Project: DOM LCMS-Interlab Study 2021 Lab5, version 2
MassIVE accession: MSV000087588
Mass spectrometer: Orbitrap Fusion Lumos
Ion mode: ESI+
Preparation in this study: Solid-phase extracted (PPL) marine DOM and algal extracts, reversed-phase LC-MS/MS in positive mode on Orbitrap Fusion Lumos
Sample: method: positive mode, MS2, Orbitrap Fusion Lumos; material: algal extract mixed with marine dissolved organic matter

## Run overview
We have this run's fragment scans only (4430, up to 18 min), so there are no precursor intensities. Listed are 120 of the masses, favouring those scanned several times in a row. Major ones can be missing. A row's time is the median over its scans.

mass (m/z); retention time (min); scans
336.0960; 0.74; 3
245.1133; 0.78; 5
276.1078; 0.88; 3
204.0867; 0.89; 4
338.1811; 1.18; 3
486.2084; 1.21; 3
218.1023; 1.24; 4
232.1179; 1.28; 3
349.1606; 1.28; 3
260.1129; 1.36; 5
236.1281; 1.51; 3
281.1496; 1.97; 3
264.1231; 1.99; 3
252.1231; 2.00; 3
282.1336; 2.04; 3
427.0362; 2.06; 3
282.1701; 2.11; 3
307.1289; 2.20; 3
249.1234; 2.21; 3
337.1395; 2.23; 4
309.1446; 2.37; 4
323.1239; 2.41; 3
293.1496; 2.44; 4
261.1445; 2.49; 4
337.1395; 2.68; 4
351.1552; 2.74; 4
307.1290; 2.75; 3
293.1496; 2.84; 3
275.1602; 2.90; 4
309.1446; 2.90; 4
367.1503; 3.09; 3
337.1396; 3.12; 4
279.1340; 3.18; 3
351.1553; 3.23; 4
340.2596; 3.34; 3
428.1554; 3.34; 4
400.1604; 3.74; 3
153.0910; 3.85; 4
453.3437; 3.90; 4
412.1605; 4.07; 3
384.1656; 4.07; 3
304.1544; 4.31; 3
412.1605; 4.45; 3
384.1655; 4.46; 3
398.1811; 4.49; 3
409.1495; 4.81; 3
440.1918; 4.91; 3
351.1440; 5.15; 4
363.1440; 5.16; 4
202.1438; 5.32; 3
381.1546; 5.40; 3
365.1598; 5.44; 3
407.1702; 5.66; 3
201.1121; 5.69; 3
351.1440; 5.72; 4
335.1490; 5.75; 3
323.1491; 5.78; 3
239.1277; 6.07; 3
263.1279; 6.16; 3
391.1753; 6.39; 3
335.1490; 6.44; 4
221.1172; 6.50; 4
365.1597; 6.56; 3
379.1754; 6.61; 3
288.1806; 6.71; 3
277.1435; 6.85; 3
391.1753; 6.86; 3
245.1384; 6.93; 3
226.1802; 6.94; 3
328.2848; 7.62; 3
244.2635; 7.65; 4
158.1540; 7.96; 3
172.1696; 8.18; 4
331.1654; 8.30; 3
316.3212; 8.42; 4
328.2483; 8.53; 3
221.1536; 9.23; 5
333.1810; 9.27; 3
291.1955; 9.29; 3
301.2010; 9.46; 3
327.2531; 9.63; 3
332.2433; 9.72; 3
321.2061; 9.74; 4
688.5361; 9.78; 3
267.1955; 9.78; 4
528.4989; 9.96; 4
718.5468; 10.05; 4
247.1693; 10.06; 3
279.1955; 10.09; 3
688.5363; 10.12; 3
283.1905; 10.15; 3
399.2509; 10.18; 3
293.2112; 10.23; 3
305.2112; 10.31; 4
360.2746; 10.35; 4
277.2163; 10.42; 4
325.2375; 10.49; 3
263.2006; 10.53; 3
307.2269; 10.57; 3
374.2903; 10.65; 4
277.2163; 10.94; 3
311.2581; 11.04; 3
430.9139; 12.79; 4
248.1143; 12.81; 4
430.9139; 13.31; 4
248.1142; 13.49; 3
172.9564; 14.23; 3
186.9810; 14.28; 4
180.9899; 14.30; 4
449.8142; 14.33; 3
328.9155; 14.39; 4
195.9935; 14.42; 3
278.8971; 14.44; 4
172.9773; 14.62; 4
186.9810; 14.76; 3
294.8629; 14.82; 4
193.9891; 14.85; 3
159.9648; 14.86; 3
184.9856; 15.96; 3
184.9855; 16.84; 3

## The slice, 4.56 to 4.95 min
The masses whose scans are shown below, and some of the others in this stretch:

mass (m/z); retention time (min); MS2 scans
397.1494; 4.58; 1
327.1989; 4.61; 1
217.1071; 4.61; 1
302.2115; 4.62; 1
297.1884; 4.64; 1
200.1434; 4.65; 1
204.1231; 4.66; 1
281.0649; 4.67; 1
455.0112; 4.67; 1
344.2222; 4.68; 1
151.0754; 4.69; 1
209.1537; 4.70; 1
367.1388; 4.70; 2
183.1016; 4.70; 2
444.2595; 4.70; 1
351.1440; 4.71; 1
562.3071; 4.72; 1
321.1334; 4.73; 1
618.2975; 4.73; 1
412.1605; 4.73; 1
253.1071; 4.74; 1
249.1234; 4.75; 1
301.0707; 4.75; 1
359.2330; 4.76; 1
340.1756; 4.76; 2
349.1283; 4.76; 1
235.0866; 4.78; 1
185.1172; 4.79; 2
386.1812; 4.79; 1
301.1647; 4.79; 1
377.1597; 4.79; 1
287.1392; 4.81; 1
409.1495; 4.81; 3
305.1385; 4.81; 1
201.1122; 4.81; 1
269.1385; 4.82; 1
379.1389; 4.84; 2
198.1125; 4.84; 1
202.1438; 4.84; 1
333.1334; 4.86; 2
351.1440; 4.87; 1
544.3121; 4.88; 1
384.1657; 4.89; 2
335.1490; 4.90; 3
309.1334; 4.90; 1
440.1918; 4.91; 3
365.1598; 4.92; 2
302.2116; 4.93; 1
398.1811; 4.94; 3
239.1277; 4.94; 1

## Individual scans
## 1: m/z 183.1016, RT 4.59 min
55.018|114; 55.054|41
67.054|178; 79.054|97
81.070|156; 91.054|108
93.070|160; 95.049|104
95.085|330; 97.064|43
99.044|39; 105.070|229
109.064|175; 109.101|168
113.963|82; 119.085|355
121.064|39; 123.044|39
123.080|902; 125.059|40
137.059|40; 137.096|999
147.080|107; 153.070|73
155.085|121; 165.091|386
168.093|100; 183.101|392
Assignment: Ion formula C10H15O3+; adduct and structure open. Estimated probability 1.00.
Fragment ions: 55.018 = C3H3O+ | 55.054 = C4H7+ | 67.054 = C5H7+ | 79.054 = C6H7+ | 81.070 = C6H9+ | 91.054 = C7H7+ (loss of C3H8O3) | 93.070 = C7H9+ (loss of C3H6O3) | 95.049 = C6H7O+ (loss of C4H8O2) | 95.085 = C7H11+ (loss of C3H4O3) | 97.064 = C6H9O+ (loss of C4H6O2) | 105.070 = C8H9+ (loss of C2H6O3) | 109.064 = C7H9O+ (loss of C3H6O2) | 109.101 = C8H13+ (loss of C2H2O3) | 119.085 = C9H11+ (loss of CH2O2 + H2O) | 123.080 = C8H11O+ (loss of C2H4O2) | 125.059 = C7H9O2+ (loss of C3H6O) | 137.059 = C8H9O2+ (loss of C2H6O) | 137.096 = C9H13O+ (loss of CH2O2) | 147.080 = C10H11O+ (loss of 2 H2O) | 165.091 = C10H13O2+ (loss of H2O) | 183.101 = C10H15O3+ (precursor)

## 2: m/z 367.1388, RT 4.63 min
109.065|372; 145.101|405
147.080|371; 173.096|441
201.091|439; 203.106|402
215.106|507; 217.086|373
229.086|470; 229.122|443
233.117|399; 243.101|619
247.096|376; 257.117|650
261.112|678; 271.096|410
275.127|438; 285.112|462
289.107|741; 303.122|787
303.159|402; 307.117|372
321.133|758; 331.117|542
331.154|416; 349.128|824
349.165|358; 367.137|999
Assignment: Ion formula C18H23O8+; adduct and structure open. Estimated probability 1.00.
Fragment ions: 109.065 = C7H9O+ | 145.101 = C11H13+ | 147.080 = C10H11O+ | 173.096 = C12H13O+ | 201.091 = C13H13O2+ | 203.106 = C13H15O2+ | 215.106 = C14H15O2+ | 217.086 = C13H13O3+ | 229.086 = C14H13O3+ | 229.122 = C15H17O2+ | 233.117 = C14H17O3+ | 243.101 = C15H15O3+ | 247.096 = C14H15O4+ | 257.117 = C16H17O3+ | 261.112 = C15H17O4+ | 271.096 = C16H15O4+ | 275.127 = C16H19O4+ (loss of C2H4O4) | 285.112 = C17H17O4+ | 289.107 = C16H17O5+ (loss of C2H6O3) | 303.122 = C17H19O5+ (loss of CH2O2 + H2O) | 307.117 = C16H19O6+ (loss of C2H4O2) | 321.133 = C17H21O6+ (loss of CH2O2) | 331.117 = C18H19O6+ (loss of 2 H2O) | 349.128 = C18H21O7+ (loss of H2O) | 367.137 = C18H23O8+ (precursor)

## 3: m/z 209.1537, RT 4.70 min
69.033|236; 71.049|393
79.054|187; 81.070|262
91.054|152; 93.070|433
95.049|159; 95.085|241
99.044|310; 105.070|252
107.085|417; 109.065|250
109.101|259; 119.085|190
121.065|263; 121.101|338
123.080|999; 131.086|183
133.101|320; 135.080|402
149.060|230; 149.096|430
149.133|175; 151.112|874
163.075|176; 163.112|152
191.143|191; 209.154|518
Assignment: Ion formula C13H21O2+; adduct and structure open. Estimated probability 1.00.
Fragment ions: 69.033 = C4H5O+ | 71.049 = C4H7O+ | 79.054 = C6H7+ | 81.070 = C6H9+ | 91.054 = C7H7+ | 93.070 = C7H9+ | 95.049 = C6H7O+ | 95.085 = C7H11+ | 99.044 = C5H7O2+ | 105.070 = C8H9+ | 107.085 = C8H11+ | 109.065 = C7H9O+ | 109.101 = C8H13+ | 119.085 = C9H11+ (loss of C4H10O2) | 121.065 = C8H9O+ (loss of C5H12O) | 121.101 = C9H13+ (loss of C4H8O2) | 123.080 = C8H11O+ (loss of C5H10O) | 131.086 = C10H11+ | 133.101 = C10H13+ (loss of C3H8O2) | 135.080 = C9H11O+ (loss of C4H10O) | 149.096 = C10H13O+ (loss of C3H8O) | 149.133 = C11H17+ (loss of C2H4O2) | 151.112 = C10H15O+ (loss of C3H6O) | 163.112 = C11H15O+ (loss of C2H6O) | 191.143 = C13H19O+ (loss of H2O) | 209.154 = C13H21O2+ (precursor)

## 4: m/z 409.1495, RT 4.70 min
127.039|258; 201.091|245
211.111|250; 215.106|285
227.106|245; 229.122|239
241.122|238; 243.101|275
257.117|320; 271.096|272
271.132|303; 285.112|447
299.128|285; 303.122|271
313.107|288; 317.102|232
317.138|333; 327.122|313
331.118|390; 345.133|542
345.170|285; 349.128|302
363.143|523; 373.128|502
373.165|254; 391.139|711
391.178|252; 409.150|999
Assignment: C20H25O9+; most likely C20H24O9 as [M+H]+. No structure assigned. Estimated probability 0.84.
Fragment ions: 127.039 = C6H7O3+ | 201.091 = C13H13O2+ | 211.111 = C15H15O+ | 215.106 = C14H15O2+ | 227.106 = C15H15O2+ | 229.122 = C15H17O2+ | 241.122 = C16H17O2+ | 243.101 = C15H15O3+ | 257.117 = C16H17O3+ | 271.096 = C16H15O4+ | 271.132 = C17H19O3+ | 285.112 = C17H17O4+ | 299.128 = C18H19O4+ | 303.122 = C17H19O5+ | 313.107 = C18H17O5+ | 317.102 = C17H17O6+ (loss of C3H8O3) | 317.138 = C18H21O5+ (loss of C2H4O4) | 327.122 = C19H19O5+ | 331.118 = C18H19O6+ (loss of C2H6O3) | 345.133 = C19H21O6+ (loss of CH2O2 + H2O) | 349.128 = C18H21O7+ (loss of C2H4O2) | 363.143 = C19H23O7+ (loss of CH2O2) | 373.128 = C20H21O7+ (loss of 2 H2O) | 409.150 = C20H25O9+ (precursor)

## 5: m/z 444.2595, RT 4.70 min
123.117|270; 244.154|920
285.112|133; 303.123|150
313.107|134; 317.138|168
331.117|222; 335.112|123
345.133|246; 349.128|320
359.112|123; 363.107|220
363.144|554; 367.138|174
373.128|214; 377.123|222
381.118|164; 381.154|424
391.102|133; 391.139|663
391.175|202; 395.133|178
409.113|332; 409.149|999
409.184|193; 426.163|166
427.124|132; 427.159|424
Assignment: Ion formula probably C22H38NO8+. The call may need more than this one scan. Some main peaks are unassigned, so the spectrum may be mixed.

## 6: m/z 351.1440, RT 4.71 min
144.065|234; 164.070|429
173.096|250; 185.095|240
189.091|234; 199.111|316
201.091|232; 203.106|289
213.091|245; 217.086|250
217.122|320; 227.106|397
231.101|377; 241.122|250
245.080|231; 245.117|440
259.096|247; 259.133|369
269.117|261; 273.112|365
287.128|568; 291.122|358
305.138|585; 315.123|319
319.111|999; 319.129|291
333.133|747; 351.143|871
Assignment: C18H23O7+; most likely C18H22O7 as [M+H]+. No structure assigned. Estimated probability 0.93.
Fragment ions: 173.096 = C12H13O+ | 185.095 = C13H13O+ | 189.091 = C12H13O2+ | 199.111 = C14H15O+ | 201.091 = C13H13O2+ | 203.106 = C13H15O2+ | 213.091 = C14H13O2+ | 217.086 = C13H13O3+ | 217.122 = C14H17O2+ | 227.106 = C15H15O2+ | 231.101 = C14H15O3+ | 241.122 = C16H17O2+ | 245.080 = C14H13O4+ | 245.117 = C15H17O3+ | 259.096 = C15H15O4+ (loss of C3H8O3) | 259.133 = C16H19O3+ (loss of C2H4O4) | 269.117 = C17H17O3+ | 273.112 = C16H17O4+ (loss of C2H6O3) | 287.128 = C17H19O4+ (loss of CH2O2 + H2O) | 291.122 = C16H19O5+ (loss of C2H4O2) | 305.138 = C17H21O5+ (loss of CH2O2) | 315.123 = C18H19O5+ (loss of 2 H2O) | 333.133 = C18H21O6+ (loss of H2O) | 351.143 = C18H23O7+ (precursor)

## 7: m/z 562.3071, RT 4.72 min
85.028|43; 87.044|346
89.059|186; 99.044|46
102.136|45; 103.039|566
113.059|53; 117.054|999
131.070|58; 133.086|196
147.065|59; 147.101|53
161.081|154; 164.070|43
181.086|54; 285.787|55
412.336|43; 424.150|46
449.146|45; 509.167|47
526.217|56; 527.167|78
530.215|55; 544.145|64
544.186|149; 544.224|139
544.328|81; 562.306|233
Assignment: Tentatively COC(=O)COCCOCCOCCOCCOCCOCCOCCOCCOCCOCC(=O)O (C23H44O14, [M+NH4]+). Estimated probability 0.58. Likely class: Carboxylic acids and derivatives.
Fragment ions: 85.028 = C4H5O2+ | 87.044 = C4H7O2+ | 89.059 = C4H9O2+ | 99.044 = C5H7O2+ | 103.039 = C4H7O3+ | 113.059 = C6H9O2+ | 117.054 = C5H9O3+ | 131.070 = C6H11O3+ | 133.086 = C6H13O3+ | 147.065 = C6H11O4+ | 147.101 = C7H15O3+ | 161.081 = C7H13O4+ | 164.070 = C9H10NO2+ | 181.086 = C10H13O3+ | 562.306 = C23H48NO14+ (precursor)
Structure candidates for C23H44O14 [M+NH4]+, most likely first: COC(=O)COCCOCCOCCOCCOCCOCCOCCOCCOCCOCC(=O)O: 0.58 | none of these: 0.42

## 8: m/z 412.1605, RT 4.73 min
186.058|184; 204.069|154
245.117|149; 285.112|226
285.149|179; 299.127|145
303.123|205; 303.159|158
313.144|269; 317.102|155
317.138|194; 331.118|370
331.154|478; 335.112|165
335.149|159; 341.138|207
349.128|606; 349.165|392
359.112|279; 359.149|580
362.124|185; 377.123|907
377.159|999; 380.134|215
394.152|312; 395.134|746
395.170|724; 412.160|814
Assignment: Ion formula C19H26NO9+; adduct and structure open. Estimated probability 0.99.
Fragment ions: 245.117 = C15H17O3+ | 285.112 = C17H17O4+ | 285.149 = C18H21O3+ | 299.127 = C18H19O4+ | 303.123 = C17H19O5+ | 303.159 = C18H23O4+ | 317.138 = C18H21O5+ (loss of CH5NO4) | 331.118 = C18H19O6+ | 335.112 = C17H19O7+ (loss of C2H7NO2) | 335.149 = C18H23O6+ (loss of CH3NO3) | 349.128 = C18H21O7+ (loss of CH5NO2) | 359.112 = C19H19O7+ (loss of 2 H2O + NH3) | 377.123 = C19H21O8+ (loss of H2O + NH3) | 380.134 = C18H22NO8+ (loss of CH4O) | 395.134 = C19H23O9+ (loss of NH3) | 412.160 = C19H26NO9+ (precursor)

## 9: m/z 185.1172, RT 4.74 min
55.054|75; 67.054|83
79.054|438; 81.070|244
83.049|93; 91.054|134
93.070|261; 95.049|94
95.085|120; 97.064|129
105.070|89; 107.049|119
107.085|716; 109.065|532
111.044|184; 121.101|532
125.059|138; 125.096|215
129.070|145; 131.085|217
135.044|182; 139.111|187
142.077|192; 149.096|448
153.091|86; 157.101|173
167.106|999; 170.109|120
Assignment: Ion formula C10H17O3+; adduct and structure open. Estimated probability 1.00.
Fragment ions: 55.054 = C4H7+ | 67.054 = C5H7+ | 79.054 = C6H7+ | 81.070 = C6H9+ | 83.049 = C5H7O+ | 91.054 = C7H7+ | 93.070 = C7H9+ (loss of C3H8O3) | 95.049 = C6H7O+ (loss of C4H10O2) | 95.085 = C7H11+ (loss of C3H6O3) | 97.064 = C6H9O+ (loss of C4H8O2) | 105.070 = C8H9+ | 107.049 = C7H7O+ | 107.085 = C8H11+ (loss of C2H6O3) | 109.065 = C7H9O+ (loss of C3H8O2) | 111.044 = C6H7O2+ (loss of C4H10O) | 121.101 = C9H13+ (loss of CH2O2 + H2O) | 125.059 = C7H9O2+ (loss of C3H8O) | 125.096 = C8H13O+ (loss of C2H4O2) | 131.085 = C10H11+ (loss of 3 H2O) | 139.111 = C9H15O+ (loss of CH2O2) | 149.096 = C10H13O+ (loss of 2 H2O) | 153.091 = C9H13O2+ (loss of CH4O) | 167.106 = C10H15O2+ (loss of H2O)

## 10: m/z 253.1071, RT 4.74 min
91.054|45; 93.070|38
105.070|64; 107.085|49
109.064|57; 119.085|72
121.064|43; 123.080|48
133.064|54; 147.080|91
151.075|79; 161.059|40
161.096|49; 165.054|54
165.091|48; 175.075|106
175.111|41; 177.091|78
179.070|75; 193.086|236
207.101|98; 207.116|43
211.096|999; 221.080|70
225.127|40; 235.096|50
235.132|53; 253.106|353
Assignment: Ion formula C13H17O5+; adduct and structure open. Possibly formed in the source. Estimated probability 1.00.
Fragment ions: 91.054 = C7H7+ | 105.070 = C8H9+ | 107.085 = C8H11+ | 109.064 = C7H9O+ | 119.085 = C9H11+ | 121.064 = C8H9O+ | 123.080 = C8H11O+ | 133.064 = C9H9O+ | 147.080 = C10H11O+ | 151.075 = C9H11O2+ | 161.059 = C10H9O2+ (loss of C3H8O3) | 161.096 = C11H13O+ (loss of C2H4O4) | 165.054 = C9H9O3+ (loss of C4H8O2) | 165.091 = C10H13O2+ (loss of C3H4O3) | 175.075 = C11H11O2+ (loss of C2H6O3) | 175.111 = C12H15O+ (loss of CH2O4) | 177.091 = C11H13O2+ (loss of C2H4O3) | 179.070 = C10H11O3+ (loss of C3H6O2) | 193.086 = C11H13O3+ (loss of C2H4O2) | 207.101 = C12H15O3+ (loss of CH2O2) | 211.096 = C11H15O4+ (loss of C2H2O) | 221.080 = C12H13O4+ (loss of CH4O) | 235.096 = C13H15O4+ (loss of H2O) | 253.106 = C13H17O5+ (precursor)

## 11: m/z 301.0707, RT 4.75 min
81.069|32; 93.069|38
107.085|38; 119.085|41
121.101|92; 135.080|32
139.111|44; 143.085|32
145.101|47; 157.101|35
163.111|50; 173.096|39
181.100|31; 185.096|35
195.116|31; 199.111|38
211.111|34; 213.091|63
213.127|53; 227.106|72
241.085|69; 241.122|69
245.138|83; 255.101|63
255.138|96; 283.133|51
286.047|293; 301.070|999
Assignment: Ion formula C16H13O6+; adduct and structure open.

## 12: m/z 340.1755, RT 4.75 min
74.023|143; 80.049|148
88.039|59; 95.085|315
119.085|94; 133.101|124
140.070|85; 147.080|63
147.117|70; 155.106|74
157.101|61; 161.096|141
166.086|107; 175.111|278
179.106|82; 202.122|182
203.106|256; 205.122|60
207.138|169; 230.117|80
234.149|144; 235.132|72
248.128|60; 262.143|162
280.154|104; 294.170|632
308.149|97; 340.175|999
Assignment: C17H26NO6+; most likely C17H25NO6 as [M+H]+. No structure assigned. Estimated probability 0.97. Likely class: Carboxylic acids and derivatives.
Fragment ions: 74.023 = C2H4NO2+ | 80.049 = C5H6N+ | 88.039 = C3H6NO2+ | 95.085 = C7H11+ | 119.085 = C9H11+ | 133.101 = C10H13+ | 140.070 = C7H10NO2+ | 147.080 = C10H11O+ | 147.117 = C11H15+ | 155.106 = C9H15O2+ | 157.101 = C12H13+ | 161.096 = C11H13O+ | 166.086 = C9H12NO2+ | 175.111 = C12H15O+ | 179.106 = C11H15O2+ | 202.122 = C13H16NO+ | 203.106 = C13H15O2+ | 205.122 = C13H17O2+ | 207.138 = C13H19O2+ | 230.117 = C14H16NO2+ | 234.149 = C14H20NO2+ | 235.132 = C14H19O3+ | 248.128 = C14H18NO3+ (loss of C3H8O3) | 262.143 = C15H20NO3+ (loss of C2H6O3) | 280.154 = C15H22NO4+ (loss of C2H4O2) | 294.170 = C16H24NO4+ (loss of CH2O2) | 308.149 = C16H22NO5+ (loss of CH4O) | 340.175 = C17H26NO6+ (precursor)

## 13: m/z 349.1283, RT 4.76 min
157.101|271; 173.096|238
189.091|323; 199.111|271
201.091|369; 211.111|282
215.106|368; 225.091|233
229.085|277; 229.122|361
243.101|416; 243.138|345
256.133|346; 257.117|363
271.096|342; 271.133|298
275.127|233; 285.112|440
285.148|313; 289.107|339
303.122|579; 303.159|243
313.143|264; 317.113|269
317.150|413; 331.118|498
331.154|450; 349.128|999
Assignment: C18H21O7+; most likely C18H20O7 as [M+H]+. No structure assigned. Estimated probability 0.79.
Fragment ions: 157.101 = C12H13+ | 173.096 = C12H13O+ | 189.091 = C12H13O2+ | 199.111 = C14H15O+ | 201.091 = C13H13O2+ | 211.111 = C15H15O+ | 215.106 = C14H15O2+ | 225.091 = C15H13O2+ | 229.085 = C14H13O3+ | 229.122 = C15H17O2+ | 243.101 = C15H15O3+ | 243.138 = C16H19O2+ | 257.117 = C16H17O3+ (loss of C2H4O4) | 271.096 = C16H15O4+ (loss of C2H6O3) | 271.133 = C17H19O3+ (loss of CH2O4) | 275.127 = C16H19O4+ (loss of C2H2O3) | 285.112 = C17H17O4+ (loss of CH2O2 + H2O) | 289.107 = C16H17O5+ (loss of C2H4O2) | 303.122 = C17H19O5+ (loss of CH2O2) | 331.118 = C18H19O6+ (loss of H2O) | 349.128 = C18H21O7+ (precursor)

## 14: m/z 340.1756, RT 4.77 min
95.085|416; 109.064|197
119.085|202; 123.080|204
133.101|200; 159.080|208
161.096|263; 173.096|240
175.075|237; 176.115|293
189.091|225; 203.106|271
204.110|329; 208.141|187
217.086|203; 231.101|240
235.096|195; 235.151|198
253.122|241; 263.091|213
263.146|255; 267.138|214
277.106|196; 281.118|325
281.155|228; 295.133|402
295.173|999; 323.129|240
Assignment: C17H26NO6+; most likely C17H22O6 as [M+NH4]+. No structure assigned. Estimated probability 0.93.
Fragment ions: 95.085 = C7H11+ | 109.064 = C7H9O+ | 119.085 = C9H11+ | 123.080 = C8H11O+ | 133.101 = C10H13+ | 159.080 = C11H11O+ | 161.096 = C11H13O+ | 173.096 = C12H13O+ | 175.075 = C11H11O2+ | 189.091 = C12H13O2+ | 203.106 = C13H15O2+ | 231.101 = C14H15O3+ | 235.096 = C13H15O4+ | 263.091 = C14H15O5+ | 277.106 = C15H17O5+

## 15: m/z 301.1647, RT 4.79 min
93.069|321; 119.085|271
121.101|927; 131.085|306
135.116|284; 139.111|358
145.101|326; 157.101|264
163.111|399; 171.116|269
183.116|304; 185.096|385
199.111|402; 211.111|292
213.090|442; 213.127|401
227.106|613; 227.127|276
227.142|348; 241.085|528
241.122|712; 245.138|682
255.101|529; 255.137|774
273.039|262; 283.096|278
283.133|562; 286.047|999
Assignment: Ion formula C15H25O6+; adduct and structure open. This scan alone may not settle the call. Estimated probability 0.97.
Fragment ions: 93.069 = C7H9+ | 119.085 = C9H11+ | 121.101 = C9H13+ | 131.085 = C10H11+ | 135.116 = C10H15+ | 139.111 = C9H15O+ | 145.101 = C11H13+ | 157.101 = C12H13+ | 163.111 = C11H15O+ | 171.116 = C13H15+ | 183.116 = C14H15+ | 185.096 = C13H13O+ | 199.111 = C14H15O+ | 211.111 = C15H15O+ | 213.090 = C14H13O2+ | 227.127 = C12H19O4+ (loss of C3H6O2) | 245.138 = C12H21O5+ (loss of C3H4O)

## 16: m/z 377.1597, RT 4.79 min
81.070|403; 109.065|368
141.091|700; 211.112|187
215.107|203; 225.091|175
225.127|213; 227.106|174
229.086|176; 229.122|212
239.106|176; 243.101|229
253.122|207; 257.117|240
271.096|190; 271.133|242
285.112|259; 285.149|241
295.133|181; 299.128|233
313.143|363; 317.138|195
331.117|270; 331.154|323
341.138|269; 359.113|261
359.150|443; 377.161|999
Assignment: C20H25O7+; most likely C20H24O7 as [M+H]+. No structure assigned. Estimated probability 0.72.
Fragment ions: 81.070 = C6H9+ | 109.065 = C7H9O+ | 141.091 = C8H13O2+ | 211.112 = C15H15O+ | 215.107 = C14H15O2+ | 225.091 = C15H13O2+ | 225.127 = C16H17O+ | 227.106 = C15H15O2+ | 229.086 = C14H13O3+ | 229.122 = C15H17O2+ | 239.106 = C16H15O2+ | 243.101 = C15H15O3+ | 253.122 = C17H17O2+ | 257.117 = C16H17O3+ | 271.096 = C16H15O4+ | 271.133 = C17H19O3+ | 285.112 = C17H17O4+ (loss of C3H8O3) | 285.149 = C18H21O3+ (loss of C2H4O4) | 295.133 = C19H19O3+ | 299.128 = C18H19O4+ (loss of C2H6O3) | 313.143 = C19H21O4+ (loss of CH2O2 + H2O) | 317.138 = C18H21O5+ (loss of C2H4O2) | 331.117 = C18H19O6+ (loss of C2H6O) | 331.154 = C19H23O5+ (loss of CH2O2) | 341.138 = C20H21O5+ (loss of 2 H2O) | 377.161 = C20H25O7+ (precursor)

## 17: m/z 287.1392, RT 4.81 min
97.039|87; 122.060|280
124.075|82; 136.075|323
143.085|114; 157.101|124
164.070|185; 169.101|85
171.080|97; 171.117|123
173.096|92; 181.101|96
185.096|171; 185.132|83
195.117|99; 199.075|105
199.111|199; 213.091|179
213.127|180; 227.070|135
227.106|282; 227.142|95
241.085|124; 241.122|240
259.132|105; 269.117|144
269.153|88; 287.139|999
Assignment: Candidate ion formulas, none certain: C16H19N2O3+ 0.80. If right, neutral C16H18N2O3, [M+H]+. Under C16H19N2O3+: fragment formulas: 241.085 C15H13O3+, 227.106 C15H15O2+, 227.070 C14H11O3+, 213.127 C15H17O+, 213.091 C14H13O2+, 199.111 C14H15O+, 199.075 C13H11O2+, 195.117 C15H15+, 185.132 C14H17+, 185.096 C13H13O+, 181.101 C14H13+, 173.096 C12H13O+, 171.117 C13H15+, 171.080 C12H11O+, 169.101 C13H13+, 164.070 C9H10NO2+, 157.101 C12H13+, 143.085 C11H11+, 136.075 C8H10NO+, 124.075 C7H10NO+, 122.060 C7H8NO+, 97.039 C4H5N2O+.

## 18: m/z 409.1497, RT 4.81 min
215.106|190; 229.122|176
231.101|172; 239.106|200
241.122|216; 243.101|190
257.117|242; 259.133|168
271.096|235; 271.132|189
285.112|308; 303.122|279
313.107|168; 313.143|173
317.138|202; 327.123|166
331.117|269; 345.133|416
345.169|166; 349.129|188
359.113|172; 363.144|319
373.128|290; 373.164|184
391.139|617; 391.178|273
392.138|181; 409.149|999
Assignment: C20H25O9+; most likely C20H24O9 as [M+H]+. No structure assigned. Estimated probability 0.83.
Fragment ions: 215.106 = C14H15O2+ | 229.122 = C15H17O2+ | 231.101 = C14H15O3+ | 239.106 = C16H15O2+ | 241.122 = C16H17O2+ | 243.101 = C15H15O3+ | 257.117 = C16H17O3+ | 259.133 = C16H19O3+ | 271.096 = C16H15O4+ | 271.132 = C17H19O3+ | 285.112 = C17H17O4+ | 303.122 = C17H19O5+ | 313.107 = C18H17O5+ | 313.143 = C19H21O4+ (loss of CH4O5) | 317.138 = C18H21O5+ (loss of C2H4O4) | 327.123 = C19H19O5+ | 331.117 = C18H19O6+ (loss of C2H6O3) | 345.133 = C19H21O6+ (loss of CH2O2 + H2O) | 363.144 = C19H23O7+ (loss of CH2O2) | 373.128 = C20H21O7+ (loss of 2 H2O) | 409.149 = C20H25O9+ (precursor)

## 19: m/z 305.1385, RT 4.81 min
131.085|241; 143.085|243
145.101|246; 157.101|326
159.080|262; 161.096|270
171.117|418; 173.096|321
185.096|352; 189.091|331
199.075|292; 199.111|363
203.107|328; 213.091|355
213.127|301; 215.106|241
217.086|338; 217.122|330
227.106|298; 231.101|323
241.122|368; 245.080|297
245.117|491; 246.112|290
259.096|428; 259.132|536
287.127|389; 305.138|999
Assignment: Ion formula C17H21O5+; adduct and structure open. Estimated probability 1.00.
Fragment ions: 131.085 = C10H11+ | 143.085 = C11H11+ | 145.101 = C11H13+ | 157.101 = C12H13+ | 159.080 = C11H11O+ | 161.096 = C11H13O+ | 171.117 = C13H15+ | 173.096 = C12H13O+ | 185.096 = C13H13O+ | 189.091 = C12H13O2+ | 199.075 = C13H11O2+ | 199.111 = C14H15O+ | 203.107 = C13H15O2+ | 213.091 = C14H13O2+ (loss of C3H8O3) | 213.127 = C15H17O+ (loss of C2H4O4) | 215.106 = C14H15O2+ (loss of C3H6O3) | 217.086 = C13H13O3+ (loss of C4H8O2) | 217.122 = C14H17O2+ (loss of C3H4O3) | 227.106 = C15H15O2+ (loss of C2H6O3) | 231.101 = C14H15O3+ (loss of C3H6O2) | 241.122 = C16H17O2+ (loss of CH2O2 + H2O) | 245.080 = C14H13O4+ (loss of C3H8O) | 245.117 = C15H17O3+ (loss of C2H4O2) | 259.096 = C15H15O4+ (loss of C2H6O) | 259.132 = C16H19O3+ (loss of CH2O2) | 287.127 = C17H19O4+ (loss of H2O) | 305.138 = C17H21O5+ (precursor)

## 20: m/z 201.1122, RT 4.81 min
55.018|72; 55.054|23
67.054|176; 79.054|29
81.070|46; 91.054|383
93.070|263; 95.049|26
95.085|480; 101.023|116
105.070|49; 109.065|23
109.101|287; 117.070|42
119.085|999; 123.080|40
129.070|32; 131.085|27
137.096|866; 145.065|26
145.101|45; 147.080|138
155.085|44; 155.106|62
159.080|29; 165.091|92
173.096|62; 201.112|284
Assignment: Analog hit: Azelaic acid | O=C(O)CCCCCCCC(=O)O | [M+H]+ | delta +12.0000 | +C. Likely C10H16O4, observed as [M+H]+. The link is tentative.
Fragment ions: 55.018 = C3H3O+ | 55.054 = C4H7+ | 67.054 = C5H7+ | 79.054 = C6H7+ | 81.070 = C6H9+ | 91.054 = C7H7+ | 93.070 = C7H9+ | 95.049 = C6H7O+ | 95.085 = C7H11+ | 105.070 = C8H9+ | 109.101 = C8H13+ (loss of C2H4O4) | 117.070 = C9H9+ | 119.085 = C9H11+ | 123.080 = C8H11O+ (loss of C2H6O3) | 129.070 = C10H9+ | 137.096 = C9H13O+ (loss of CH2O2 + H2O) | 147.080 = C10H11O+ (loss of 3 H2O) | 155.106 = C9H15O2+ (loss of CH2O2) | 165.091 = C10H13O2+ (loss of 2 H2O) | 201.112 = C10H17O4+ (precursor)

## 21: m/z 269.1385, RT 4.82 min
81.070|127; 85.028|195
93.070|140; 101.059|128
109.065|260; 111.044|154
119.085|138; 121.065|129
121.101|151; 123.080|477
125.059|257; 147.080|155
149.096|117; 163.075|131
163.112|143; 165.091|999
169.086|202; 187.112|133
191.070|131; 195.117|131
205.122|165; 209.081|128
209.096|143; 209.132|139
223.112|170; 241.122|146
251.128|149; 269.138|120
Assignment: Ion formula C14H21O5+; adduct and structure open. Estimated probability 1.00.
Fragment ions: 81.070 = C6H9+ | 85.028 = C4H5O2+ | 93.070 = C7H9+ | 101.059 = C5H9O2+ | 109.065 = C7H9O+ | 111.044 = C6H7O2+ | 119.085 = C9H11+ | 121.065 = C8H9O+ | 121.101 = C9H13+ | 123.080 = C8H11O+ | 125.059 = C7H9O2+ | 147.080 = C10H11O+ | 149.096 = C10H13O+ | 163.075 = C10H11O2+ | 163.112 = C11H15O+ | 165.091 = C10H13O2+ | 169.086 = C9H13O3+ | 187.112 = C13H15O+ | 191.070 = C11H11O3+ | 205.122 = C13H17O2+ (loss of CH2O2 + H2O) | 209.081 = C11H13O4+ (loss of C3H8O) | 251.128 = C14H19O4+ (loss of H2O) | 269.138 = C14H21O5+ (precursor)

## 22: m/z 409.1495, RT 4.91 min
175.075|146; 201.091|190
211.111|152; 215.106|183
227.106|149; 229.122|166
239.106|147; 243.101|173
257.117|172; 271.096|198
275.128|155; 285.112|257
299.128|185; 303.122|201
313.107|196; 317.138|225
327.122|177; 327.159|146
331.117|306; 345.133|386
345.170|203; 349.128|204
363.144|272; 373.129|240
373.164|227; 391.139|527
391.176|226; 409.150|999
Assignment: C20H25O9+; most likely C20H24O9 as [M+H]+. No structure assigned. Estimated probability 0.88.
Fragment ions: 175.075 = C11H11O2+ | 201.091 = C13H13O2+ | 211.111 = C15H15O+ | 215.106 = C14H15O2+ | 227.106 = C15H15O2+ | 229.122 = C15H17O2+ | 239.106 = C16H15O2+ | 243.101 = C15H15O3+ | 257.117 = C16H17O3+ | 271.096 = C16H15O4+ | 275.128 = C16H19O4+ | 285.112 = C17H17O4+ | 299.128 = C18H19O4+ | 303.122 = C17H19O5+ | 313.107 = C18H17O5+ | 317.138 = C18H21O5+ (loss of C2H4O4) | 327.122 = C19H19O5+ | 331.117 = C18H19O6+ (loss of C2H6O3) | 345.133 = C19H21O6+ (loss of CH2O2 + H2O) | 349.128 = C18H21O7+ (loss of C2H4O2) | 363.144 = C19H23O7+ (loss of CH2O2) | 409.150 = C20H25O9+ (precursor)

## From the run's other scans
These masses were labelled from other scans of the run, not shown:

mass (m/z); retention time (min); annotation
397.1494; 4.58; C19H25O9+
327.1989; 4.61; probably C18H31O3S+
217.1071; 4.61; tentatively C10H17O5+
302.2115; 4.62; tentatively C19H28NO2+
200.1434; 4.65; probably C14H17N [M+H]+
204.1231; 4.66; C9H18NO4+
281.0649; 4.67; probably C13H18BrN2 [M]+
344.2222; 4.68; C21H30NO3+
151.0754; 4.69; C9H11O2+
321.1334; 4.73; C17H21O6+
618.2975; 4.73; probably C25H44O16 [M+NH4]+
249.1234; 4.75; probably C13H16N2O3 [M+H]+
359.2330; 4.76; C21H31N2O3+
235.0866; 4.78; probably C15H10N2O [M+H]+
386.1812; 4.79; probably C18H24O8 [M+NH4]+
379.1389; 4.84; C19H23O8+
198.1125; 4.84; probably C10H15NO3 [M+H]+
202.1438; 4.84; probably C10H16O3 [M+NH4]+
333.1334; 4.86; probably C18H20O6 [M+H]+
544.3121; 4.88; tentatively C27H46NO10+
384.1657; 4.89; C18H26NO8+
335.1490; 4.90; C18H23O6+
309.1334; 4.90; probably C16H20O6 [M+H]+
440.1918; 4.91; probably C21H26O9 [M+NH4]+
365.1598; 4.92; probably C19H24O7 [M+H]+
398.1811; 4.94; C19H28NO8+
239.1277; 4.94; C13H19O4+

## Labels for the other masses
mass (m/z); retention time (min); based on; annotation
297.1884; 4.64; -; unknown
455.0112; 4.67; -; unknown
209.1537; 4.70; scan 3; C13H21O2+
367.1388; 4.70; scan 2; C18H23O8+
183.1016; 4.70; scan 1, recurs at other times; C10H15O3+ (perhaps background, or a peak's tail)
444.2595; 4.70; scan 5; tentatively C22H38NO8+ (the spectrum may be mixed)
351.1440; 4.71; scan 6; probably C18H22O7 [M+H]+
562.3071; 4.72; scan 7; tentatively COC(=O)COCCOCCOCCOCCOCCOCCOCCOCCOCCOCC(=O)O, C23H44O14 [M+NH4]+, usually a lab contaminant
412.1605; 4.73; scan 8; C19H26NO9+
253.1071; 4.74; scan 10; C13H17O5+
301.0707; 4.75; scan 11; probably C16H13O6+
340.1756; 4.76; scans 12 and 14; probably C17H25NO6 [M+H]+
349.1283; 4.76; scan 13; probably C18H20O7 [M+H]+
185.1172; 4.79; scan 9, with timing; probably [M+H]+ of the molecule that gives 202.1438 (C10H16O3)
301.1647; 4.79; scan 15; probably C15H25O6+
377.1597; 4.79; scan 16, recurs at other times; probably C20H24O7 [M+H]+ (perhaps background, or a peak's tail)
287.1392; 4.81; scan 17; unknown
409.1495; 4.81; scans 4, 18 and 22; probably C20H24O9 [M+H]+
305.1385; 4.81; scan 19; C17H21O5+
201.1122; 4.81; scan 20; probably C10H16O4 [M+H]+
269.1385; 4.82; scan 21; C14H21O5+
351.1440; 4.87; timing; probably [M+H-H2O]+ of the molecule that gives 386.1812 (C18H24O8)
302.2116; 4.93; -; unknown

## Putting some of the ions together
- At 4.79 min, 2 masses probably come from one molecule, C18H24O8: 386.1812 [M+NH4]+ and 351.1440 [M+H-H2O]+.
- At 4.84 min, 2 masses probably come from one molecule, C10H16O3: 202.1438 [M+NH4]+ and 185.1172 [M+H]+.